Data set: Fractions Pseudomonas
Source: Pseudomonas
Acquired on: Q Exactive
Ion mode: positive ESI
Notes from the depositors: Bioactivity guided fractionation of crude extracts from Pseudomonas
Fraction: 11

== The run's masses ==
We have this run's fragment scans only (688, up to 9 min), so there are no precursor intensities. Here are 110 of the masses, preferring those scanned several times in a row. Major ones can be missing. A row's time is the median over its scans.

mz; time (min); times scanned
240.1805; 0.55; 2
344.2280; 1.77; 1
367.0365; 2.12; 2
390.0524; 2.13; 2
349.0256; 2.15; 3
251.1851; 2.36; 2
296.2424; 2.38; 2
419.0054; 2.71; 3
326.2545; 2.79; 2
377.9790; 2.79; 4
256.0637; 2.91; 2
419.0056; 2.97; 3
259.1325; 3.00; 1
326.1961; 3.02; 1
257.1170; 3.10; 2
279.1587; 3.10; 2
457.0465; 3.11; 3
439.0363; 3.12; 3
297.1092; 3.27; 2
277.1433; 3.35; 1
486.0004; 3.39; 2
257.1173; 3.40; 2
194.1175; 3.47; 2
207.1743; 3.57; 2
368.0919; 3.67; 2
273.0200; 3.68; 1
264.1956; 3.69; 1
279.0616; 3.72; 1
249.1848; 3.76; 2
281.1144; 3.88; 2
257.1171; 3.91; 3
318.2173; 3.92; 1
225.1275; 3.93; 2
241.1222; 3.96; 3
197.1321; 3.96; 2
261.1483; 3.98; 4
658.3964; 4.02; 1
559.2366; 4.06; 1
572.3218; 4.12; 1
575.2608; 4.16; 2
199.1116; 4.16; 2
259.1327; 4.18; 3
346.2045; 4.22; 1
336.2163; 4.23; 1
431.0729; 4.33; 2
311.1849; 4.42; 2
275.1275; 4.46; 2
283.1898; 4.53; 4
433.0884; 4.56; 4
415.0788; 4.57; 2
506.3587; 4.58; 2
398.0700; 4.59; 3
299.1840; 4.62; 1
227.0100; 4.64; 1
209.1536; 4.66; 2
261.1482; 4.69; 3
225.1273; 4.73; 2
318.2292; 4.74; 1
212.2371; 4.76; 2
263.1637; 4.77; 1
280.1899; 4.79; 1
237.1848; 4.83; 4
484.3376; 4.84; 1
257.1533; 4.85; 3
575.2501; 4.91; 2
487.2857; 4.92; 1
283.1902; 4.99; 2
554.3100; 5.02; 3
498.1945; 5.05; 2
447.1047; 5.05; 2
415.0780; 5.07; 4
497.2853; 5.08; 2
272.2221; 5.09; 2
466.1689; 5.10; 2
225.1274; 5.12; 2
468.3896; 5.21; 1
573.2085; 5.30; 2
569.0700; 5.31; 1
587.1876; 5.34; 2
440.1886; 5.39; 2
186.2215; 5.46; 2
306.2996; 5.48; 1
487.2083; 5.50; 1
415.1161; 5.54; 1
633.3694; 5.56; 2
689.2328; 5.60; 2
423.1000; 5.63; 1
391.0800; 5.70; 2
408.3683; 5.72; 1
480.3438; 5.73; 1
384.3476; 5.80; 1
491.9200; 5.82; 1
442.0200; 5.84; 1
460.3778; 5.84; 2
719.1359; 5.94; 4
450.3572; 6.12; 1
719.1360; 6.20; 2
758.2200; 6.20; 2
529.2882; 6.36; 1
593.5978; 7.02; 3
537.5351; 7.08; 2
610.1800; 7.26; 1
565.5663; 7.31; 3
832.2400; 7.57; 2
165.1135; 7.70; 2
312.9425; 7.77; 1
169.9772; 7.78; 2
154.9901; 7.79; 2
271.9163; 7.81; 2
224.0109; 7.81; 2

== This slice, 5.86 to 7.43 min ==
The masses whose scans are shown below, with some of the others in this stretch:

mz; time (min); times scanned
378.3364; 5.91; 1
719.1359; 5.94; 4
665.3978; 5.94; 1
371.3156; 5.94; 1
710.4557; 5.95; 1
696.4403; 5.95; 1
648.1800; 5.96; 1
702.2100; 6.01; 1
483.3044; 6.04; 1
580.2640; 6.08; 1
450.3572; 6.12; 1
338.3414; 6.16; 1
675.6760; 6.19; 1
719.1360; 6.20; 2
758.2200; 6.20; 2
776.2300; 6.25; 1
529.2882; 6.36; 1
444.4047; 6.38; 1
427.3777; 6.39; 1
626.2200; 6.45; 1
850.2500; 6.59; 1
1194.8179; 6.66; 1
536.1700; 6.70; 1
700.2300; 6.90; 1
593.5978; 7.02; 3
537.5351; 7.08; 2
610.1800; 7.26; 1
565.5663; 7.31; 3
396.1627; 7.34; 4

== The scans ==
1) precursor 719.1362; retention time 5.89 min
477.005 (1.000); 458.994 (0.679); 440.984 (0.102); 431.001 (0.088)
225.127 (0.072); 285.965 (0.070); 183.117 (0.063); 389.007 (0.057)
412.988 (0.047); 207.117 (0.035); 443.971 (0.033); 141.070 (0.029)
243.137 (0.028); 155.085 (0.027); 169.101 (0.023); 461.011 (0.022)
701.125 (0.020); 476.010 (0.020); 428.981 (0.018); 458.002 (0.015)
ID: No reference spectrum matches. Ranked ion formulas (unconfirmed): C22H31N4O23+ 0.14.

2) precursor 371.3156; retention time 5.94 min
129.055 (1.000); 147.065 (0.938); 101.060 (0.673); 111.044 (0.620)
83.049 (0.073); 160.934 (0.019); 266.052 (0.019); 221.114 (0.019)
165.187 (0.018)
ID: Formula C22H42O4, ion [M+H]+. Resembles Di(2-ethylhexyl) adipate (CCCCC(CC)COC(=O)CCCCC(=O)OCC(CC)CCCC) but not peak for peak; possibly an isomer.
Peak formulas, by exact mass:
- 147.065 C6H11O4+
- 129.055 C6H9O3+
- 111.044 C6H7O2+
- 101.060 C5H9O2+
- 83.049 C5H7O+

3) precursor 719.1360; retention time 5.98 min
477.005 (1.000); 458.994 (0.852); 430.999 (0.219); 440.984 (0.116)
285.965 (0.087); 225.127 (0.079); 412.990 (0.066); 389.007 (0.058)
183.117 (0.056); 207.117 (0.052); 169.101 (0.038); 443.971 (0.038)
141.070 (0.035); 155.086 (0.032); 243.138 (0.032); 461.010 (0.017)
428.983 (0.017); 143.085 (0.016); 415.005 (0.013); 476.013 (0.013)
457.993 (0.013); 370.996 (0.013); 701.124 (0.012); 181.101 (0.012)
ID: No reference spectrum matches. Ranked ion formulas (unconfirmed): C32H32O17P+ 0.65. Top candidate: [M+H]+ of C32H31O17P. Assuming C32H32O17P+: peaks explained: 477.005 C16H14O15P+, 458.994 C16H12O14P+, 440.984 C16H10O13P+, 430.999 C15H12O13P+, 412.990 C15H10O12P+, 225.127 C16H17O+, 207.117 C16H15+, 183.117 C14H15+.

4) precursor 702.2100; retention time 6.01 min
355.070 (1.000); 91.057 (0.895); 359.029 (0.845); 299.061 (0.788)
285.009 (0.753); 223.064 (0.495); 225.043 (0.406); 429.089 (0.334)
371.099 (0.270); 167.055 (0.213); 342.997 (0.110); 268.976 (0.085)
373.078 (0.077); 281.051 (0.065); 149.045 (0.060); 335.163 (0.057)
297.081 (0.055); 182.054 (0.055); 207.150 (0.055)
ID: Likely siloxane background ion. Estimated probability 0.95.

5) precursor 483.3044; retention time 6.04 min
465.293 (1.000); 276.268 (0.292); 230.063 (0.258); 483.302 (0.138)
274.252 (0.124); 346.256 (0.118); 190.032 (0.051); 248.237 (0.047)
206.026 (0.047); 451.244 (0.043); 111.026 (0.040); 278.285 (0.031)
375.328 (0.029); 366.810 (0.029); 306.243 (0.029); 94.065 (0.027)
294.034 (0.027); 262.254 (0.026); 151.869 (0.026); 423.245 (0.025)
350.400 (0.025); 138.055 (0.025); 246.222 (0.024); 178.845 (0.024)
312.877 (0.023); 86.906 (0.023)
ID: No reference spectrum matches. Ranked ion formulas (unconfirmed): C29H43N2O2S+ 0.08. Neutral losses: H2O to 465.293.

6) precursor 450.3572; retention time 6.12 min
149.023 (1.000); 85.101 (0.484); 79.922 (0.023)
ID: Ion formula C27H48NO4+; adduct and structure open. Estimated probability 0.94.
Peak formulas, by exact mass:
- 149.023 C8H5O3+
- 85.101 C6H13+
Chance of each structure for C27H44O4 [M+NH4]+:
- 2-(3,16-dimethylheptadecan-4-yloxycarbonyl)benzoic acid, CCC(C)C(CCCCCCCCCCCC(C)C)OC(=O)c1ccccc1C(=O)O, p=7%
- 2-(2,16-dimethylheptadecan-3-yloxycarbonyl)benzoic acid, CC(C)CCCCCCCCCCCCC(OC(=O)c1ccccc1C(=O)O)C(C)C, p=4%
- 2-O-decyl 1-O-nonyl benzene-1,2-dicarboxylate, CCCCCCCCCCOC(=O)c1ccccc1C(=O)OCCCCCCCCC, p=3%
- 2-(3-methyloctadecan-4-yloxycarbonyl)benzoic acid, CCCCCCCCCCCCCCC(OC(=O)c1ccccc1C(=O)O)C(C)CC, p=3%
- 2-(2-methyloctadecan-3-yloxycarbonyl)benzoic acid, CCCCCCCCCCCCCCCC(OC(=O)c1ccccc1C(=O)O)C(C)C, p=3%
- other, p=80%

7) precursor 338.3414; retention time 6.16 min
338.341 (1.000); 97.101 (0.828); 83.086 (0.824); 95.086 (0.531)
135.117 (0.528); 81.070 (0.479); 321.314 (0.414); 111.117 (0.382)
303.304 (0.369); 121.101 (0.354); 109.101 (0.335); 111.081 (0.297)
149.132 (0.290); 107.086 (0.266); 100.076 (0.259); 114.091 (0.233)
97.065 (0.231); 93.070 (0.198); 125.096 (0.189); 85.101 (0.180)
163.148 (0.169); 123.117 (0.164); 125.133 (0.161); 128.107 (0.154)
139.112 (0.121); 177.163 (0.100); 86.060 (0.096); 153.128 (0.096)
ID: Ion formula C22H44NO+; adduct and structure open. Estimated probability 1.00.
Peak formulas, by exact mass:
- 338.341 precursor
- 321.314 C22H41O+ loss of NH3
- 303.304 C22H39+ loss of H2O + NH3
- 177.163 C13H21+
- 163.148 C12H19+
- 153.128 C10H17O+ loss of C12H27N
- 149.132 C11H17+
- 139.112 C9H15O+ loss of C13H29N
- 135.117 C10H15+
- 128.107 C7H14NO+
- 125.133 C9H17+
- 125.096 C8H13O+
- 123.117 C9H15+
- 121.101 C9H13+
- 114.091 C6H12NO+
- 111.117 C8H15+
- 111.081 C7H11O+
- 109.101 C8H13+
- 107.086 C8H11+
- 100.076 C5H10NO+
- 97.101 C7H13+
- 97.065 C6H9O+
- 95.086 C7H11+
- 93.070 C7H9+
- 86.060 C4H8NO+
- 85.101 C6H13+
- 83.086 C6H11+
- 81.070 C6H9+

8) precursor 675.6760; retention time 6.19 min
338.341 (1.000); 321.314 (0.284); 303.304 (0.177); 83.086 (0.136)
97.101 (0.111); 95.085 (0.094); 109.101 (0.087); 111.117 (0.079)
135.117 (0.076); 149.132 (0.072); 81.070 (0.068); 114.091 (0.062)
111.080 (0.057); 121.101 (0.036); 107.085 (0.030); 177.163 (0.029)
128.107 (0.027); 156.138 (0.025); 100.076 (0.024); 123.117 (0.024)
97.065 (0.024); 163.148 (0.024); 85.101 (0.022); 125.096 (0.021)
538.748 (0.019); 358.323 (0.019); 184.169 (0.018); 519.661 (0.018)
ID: Ion formula C44H87N2O2+; adduct and structure open. Estimated probability 0.98.
Peak formulas, by exact mass:
- 338.341 C22H44NO+
- 321.314 C22H41O+
- 303.304 C22H39+
- 149.132 C11H17+
- 135.117 C10H15+
- 114.091 C6H12NO+
- 111.117 C8H15+
- 111.080 C7H11O+
- 109.101 C8H13+
- 97.101 C7H13+
- 95.085 C7H11+
- 83.086 C6H11+
- 81.070 C6H9+

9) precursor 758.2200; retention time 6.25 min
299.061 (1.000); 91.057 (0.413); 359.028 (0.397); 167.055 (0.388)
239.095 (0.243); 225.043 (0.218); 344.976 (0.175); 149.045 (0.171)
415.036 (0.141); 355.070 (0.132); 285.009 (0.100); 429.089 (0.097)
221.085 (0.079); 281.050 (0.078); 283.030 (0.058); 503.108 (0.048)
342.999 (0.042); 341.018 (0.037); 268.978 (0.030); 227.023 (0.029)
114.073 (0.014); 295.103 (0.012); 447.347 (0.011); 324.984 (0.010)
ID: Likely siloxane background ion. Estimated probability 0.95.

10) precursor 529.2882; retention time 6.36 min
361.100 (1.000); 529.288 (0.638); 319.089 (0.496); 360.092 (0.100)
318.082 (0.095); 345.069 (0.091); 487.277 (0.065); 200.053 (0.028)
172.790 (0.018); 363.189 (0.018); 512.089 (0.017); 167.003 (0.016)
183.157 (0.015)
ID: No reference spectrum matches. Ranked ion formulas (unconfirmed): C27H42N2NaO7+ 0.11.

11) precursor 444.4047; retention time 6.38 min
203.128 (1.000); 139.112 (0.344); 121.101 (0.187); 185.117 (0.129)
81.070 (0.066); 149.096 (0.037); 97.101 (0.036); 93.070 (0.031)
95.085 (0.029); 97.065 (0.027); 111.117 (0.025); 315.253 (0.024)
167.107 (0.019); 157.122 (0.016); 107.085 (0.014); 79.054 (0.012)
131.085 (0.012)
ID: Ion formula C26H54NO4+; adduct and structure open. Estimated probability 1.00.
Peak formulas, by exact mass:
- 203.128 C10H19O4+
- 185.117 C10H17O3+
- 139.112 C9H15O+
- 121.101 C9H13+
- 81.070 C6H9+

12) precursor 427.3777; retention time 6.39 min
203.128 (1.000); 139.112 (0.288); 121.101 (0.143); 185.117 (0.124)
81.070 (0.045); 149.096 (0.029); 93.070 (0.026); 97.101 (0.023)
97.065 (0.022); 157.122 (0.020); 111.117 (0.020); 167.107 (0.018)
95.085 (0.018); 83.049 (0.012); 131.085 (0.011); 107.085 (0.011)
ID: C26H51O4+; most likely C26H50O4 as [M+H]+. No structure assigned. Estimated probability 0.99.
Peak formulas, by exact mass:
- 203.128 C10H19O4+
- 185.117 C10H17O3+
- 139.112 C9H15O+
- 121.101 C9H13+
- 81.070 C6H9+
Chance of each structure for C26H50O4 [M+H]+:
- bis (2ethylhexyl) sebacate, CCCCC(CC)COC(=O)CCCCCCCCC(=O)OCC(CC)CCCC, p=23%
- Dioctyl sebacate, CCCCCCCCOC(=O)CCCCCCCCC(=O)OCCCCCCCC, p=9%
- 10-O-(2-ethylhexyl) 1-O-octyl decanedioate, CCCCCCCCOC(=O)CCCCCCCCC(=O)OCC(CC)CCCC, p=5%
- bis(6-methylheptyl) decanedioate, CC(C)CCCCCOC(=O)CCCCCCCCC(=O)OCCCCCC(C)C, p=4%
- other, p=59%

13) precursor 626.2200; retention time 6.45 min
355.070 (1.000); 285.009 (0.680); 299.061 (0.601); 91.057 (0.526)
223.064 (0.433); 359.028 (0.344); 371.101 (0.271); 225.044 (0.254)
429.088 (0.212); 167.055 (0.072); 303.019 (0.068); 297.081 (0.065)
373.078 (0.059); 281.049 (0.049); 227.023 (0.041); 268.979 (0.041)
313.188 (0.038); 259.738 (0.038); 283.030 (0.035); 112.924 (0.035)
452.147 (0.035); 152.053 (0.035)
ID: Likely siloxane background ion. Estimated probability 0.95.

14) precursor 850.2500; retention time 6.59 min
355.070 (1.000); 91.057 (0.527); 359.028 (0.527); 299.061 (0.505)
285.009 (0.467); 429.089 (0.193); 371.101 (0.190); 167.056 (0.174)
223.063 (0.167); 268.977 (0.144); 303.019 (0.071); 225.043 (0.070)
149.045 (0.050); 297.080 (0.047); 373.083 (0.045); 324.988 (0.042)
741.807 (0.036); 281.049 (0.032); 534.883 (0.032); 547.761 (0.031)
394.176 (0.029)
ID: Likely siloxane background ion. Estimated probability 0.95.

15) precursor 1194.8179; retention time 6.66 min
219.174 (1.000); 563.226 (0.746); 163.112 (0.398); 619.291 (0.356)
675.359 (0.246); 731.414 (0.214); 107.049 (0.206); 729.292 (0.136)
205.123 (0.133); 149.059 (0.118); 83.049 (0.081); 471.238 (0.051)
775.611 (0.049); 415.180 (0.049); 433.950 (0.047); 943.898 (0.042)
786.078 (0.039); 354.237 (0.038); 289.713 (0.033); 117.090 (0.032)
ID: Ion formula probably C73H112NO12+. Estimated probability 0.69.
Peak formulas, by exact mass:
- 731.414 C44H59O9+
- 729.292 C41H45O12+
- 675.359 C36H53NO11+•
- 471.238 C27H35O7+
- 415.180 C16H31O12+
- 219.174 C15H23O+
- 205.123 C13H17O2+
- 163.112 C11H15O+
- 149.059 C9H9O2+
- 107.049 C7H7O+
- 83.049 C5H7O+

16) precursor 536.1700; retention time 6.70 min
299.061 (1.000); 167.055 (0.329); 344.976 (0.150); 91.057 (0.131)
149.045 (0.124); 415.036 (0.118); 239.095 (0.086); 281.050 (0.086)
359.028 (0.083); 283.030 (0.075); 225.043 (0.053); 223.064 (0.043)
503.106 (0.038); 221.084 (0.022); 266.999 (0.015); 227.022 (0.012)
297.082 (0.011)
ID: Likely siloxane background ion. Estimated probability 0.95.

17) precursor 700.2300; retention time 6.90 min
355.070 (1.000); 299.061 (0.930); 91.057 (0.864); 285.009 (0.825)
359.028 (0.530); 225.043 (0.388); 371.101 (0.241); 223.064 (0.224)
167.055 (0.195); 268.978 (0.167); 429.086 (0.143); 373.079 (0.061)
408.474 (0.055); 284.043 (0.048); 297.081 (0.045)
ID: Likely siloxane background ion. Estimated probability 0.95.

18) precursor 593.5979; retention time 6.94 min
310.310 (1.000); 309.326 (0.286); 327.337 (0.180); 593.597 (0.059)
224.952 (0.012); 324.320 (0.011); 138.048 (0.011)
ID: Likely CCCCCCCCCCCCCCCCCC(=O)NCCNC(=O)CCCCCCCCCCCCCCCCC or a close isomer (C38H76N2O2, [M+H]+). Estimated probability 0.75.
Peak formulas, by exact mass:
- 593.597 precursor
- 327.337 C20H43N2O+
- 310.310 C20H40NO+
- 309.326 C20H41N2+

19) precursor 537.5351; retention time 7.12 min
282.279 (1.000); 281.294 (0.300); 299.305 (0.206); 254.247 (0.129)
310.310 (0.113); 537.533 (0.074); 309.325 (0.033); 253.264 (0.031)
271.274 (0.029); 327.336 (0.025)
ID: [M+H]+ of C34H68N2O2; a weak lead is N-[2-(hexadecanoylamino)ethyl]hexadecanamide, CCCCCCCCCCCCCCCC(=O)NCCNC(=O)CCCCCCCCCCCCCCC or something close to it. Estimated probability 0.57. Likely class: Fatty Acyls.
Peak formulas, by exact mass:
- 537.533 precursor
- 310.310 C20H40NO+
- 299.305 C18H39N2O+
- 282.279 C18H36NO+
- 281.294 C18H37N2+
- 254.247 C16H32NO+

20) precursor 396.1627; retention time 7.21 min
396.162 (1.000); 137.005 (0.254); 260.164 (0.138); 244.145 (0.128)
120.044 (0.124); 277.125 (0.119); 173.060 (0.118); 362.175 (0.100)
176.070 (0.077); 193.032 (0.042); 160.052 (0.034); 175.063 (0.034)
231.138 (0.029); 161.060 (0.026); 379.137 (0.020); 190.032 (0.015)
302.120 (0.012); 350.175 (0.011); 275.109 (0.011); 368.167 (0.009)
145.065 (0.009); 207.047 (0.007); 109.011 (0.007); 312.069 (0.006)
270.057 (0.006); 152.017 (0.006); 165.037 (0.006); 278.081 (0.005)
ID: C23H26NO3S+; most likely C23H25NO3S as [M+H]+. No structure assigned. Estimated probability 0.73.
Peak formulas, by exact mass:
- 396.162 precursor
- 379.137 C23H23O3S+ loss of NH3
- 362.175 C23H24NO3+ loss of H2S
- 350.175 C22H24NO3+ loss of CH2S
- 302.120 C17H20NO2S+ loss of C6H6O
- 277.125 C16H21O2S+ loss of C7H5NO
- 275.109 C16H19O2S+ loss of C7H7NO
- 260.164 C16H22NO2+ loss of C7H4OS
- 244.145 C16H20O2+•
- 231.138 C15H19O2+ loss of C8H7NOS
- 193.032 C10H9O2S+
- 190.032 C10H8NOS+
- 176.070 C10H10NO2+
- 173.060 C11H9O2+
- 161.060 C10H9O2+
- 160.052 C10H8O2+•
- 137.005 C7H5OS+
- 120.044 C7H6NO+

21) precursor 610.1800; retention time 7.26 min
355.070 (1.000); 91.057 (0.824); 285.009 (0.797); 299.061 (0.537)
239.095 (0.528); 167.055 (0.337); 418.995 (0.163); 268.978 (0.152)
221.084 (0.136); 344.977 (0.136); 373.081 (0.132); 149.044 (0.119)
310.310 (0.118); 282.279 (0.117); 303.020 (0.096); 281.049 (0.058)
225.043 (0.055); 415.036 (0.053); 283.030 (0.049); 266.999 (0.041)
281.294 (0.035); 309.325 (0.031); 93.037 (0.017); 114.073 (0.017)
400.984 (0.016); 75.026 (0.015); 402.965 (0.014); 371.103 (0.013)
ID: Likely siloxane background ion. Estimated probability 0.95.

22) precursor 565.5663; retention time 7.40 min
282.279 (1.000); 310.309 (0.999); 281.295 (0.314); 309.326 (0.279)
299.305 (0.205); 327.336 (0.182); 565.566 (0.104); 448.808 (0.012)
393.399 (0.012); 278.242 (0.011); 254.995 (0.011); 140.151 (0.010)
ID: Likely N-[2-(hexadecanoylamino)ethyl]octadecanamide, CCCCCCCCCCCCCCCCCC(=O)NCCNC(=O)CCCCCCCCCCCCCCC or a close isomer (C36H72N2O2, [M+H]+). Estimated probability 0.73. Likely class: Fatty Acyls.
Peak formulas, by exact mass:
- 565.566 precursor
- 327.336 C20H43N2O+
- 310.309 C20H40NO+
- 309.326 C20H41N2+
- 299.305 C18H39N2O+
- 282.279 C18H36NO+
- 281.295 C18H37N2+

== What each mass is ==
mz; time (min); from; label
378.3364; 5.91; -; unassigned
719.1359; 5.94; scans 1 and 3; unassigned
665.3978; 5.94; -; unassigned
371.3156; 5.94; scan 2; tentatively Di(2-ethylhexyl) adipate or an isomer, C22H42O4 [M+H]+, usually a lab contaminant
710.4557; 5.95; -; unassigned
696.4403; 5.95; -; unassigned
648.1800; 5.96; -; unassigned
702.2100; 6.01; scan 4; probably a siloxane background ion
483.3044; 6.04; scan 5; unassigned
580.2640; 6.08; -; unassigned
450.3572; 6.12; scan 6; C27H48NO4+
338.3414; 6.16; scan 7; C22H44NO+
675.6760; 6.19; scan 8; C44H87N2O2+
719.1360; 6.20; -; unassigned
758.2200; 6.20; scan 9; probably a siloxane background ion
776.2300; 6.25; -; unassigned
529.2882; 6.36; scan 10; unassigned
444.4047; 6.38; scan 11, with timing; probably [M+NH4]+ of the molecule that gives 427.3777 (C26H50O4)
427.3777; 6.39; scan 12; probably C26H50O4 [M+H]+
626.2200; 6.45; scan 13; probably a siloxane background ion
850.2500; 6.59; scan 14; probably a siloxane background ion
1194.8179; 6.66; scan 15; tentatively C73H112NO12+
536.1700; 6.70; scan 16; probably a siloxane background ion
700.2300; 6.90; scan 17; probably a siloxane background ion
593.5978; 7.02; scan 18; likely CCCCCCCCCCCCCCCCCC(=O)NCCNC(=O)CCCCCCCCCCCCCCCCC or an isomer, C38H76N2O2 [M+H]+, usually a lab contaminant
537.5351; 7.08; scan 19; tentatively N-[2-(hexadecanoylamino)ethyl]hexadecanamide or an isomer, C34H68N2O2 [M+H]+, usually a lab contaminant
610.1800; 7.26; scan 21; probably a siloxane background ion
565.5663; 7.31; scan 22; likely N-[2-(hexadecanoylamino)ethyl]octadecanamide or an isomer, C36H72N2O2 [M+H]+, usually a lab contaminant
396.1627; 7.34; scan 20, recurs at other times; probably C23H25NO3S [M+H]+ (perhaps background, or a peak's tail)

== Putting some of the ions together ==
- At 6.39 min, 2 masses probably come from one molecule, C26H50O4: 427.3777 [M+H]+ and 444.4047 [M+NH4]+.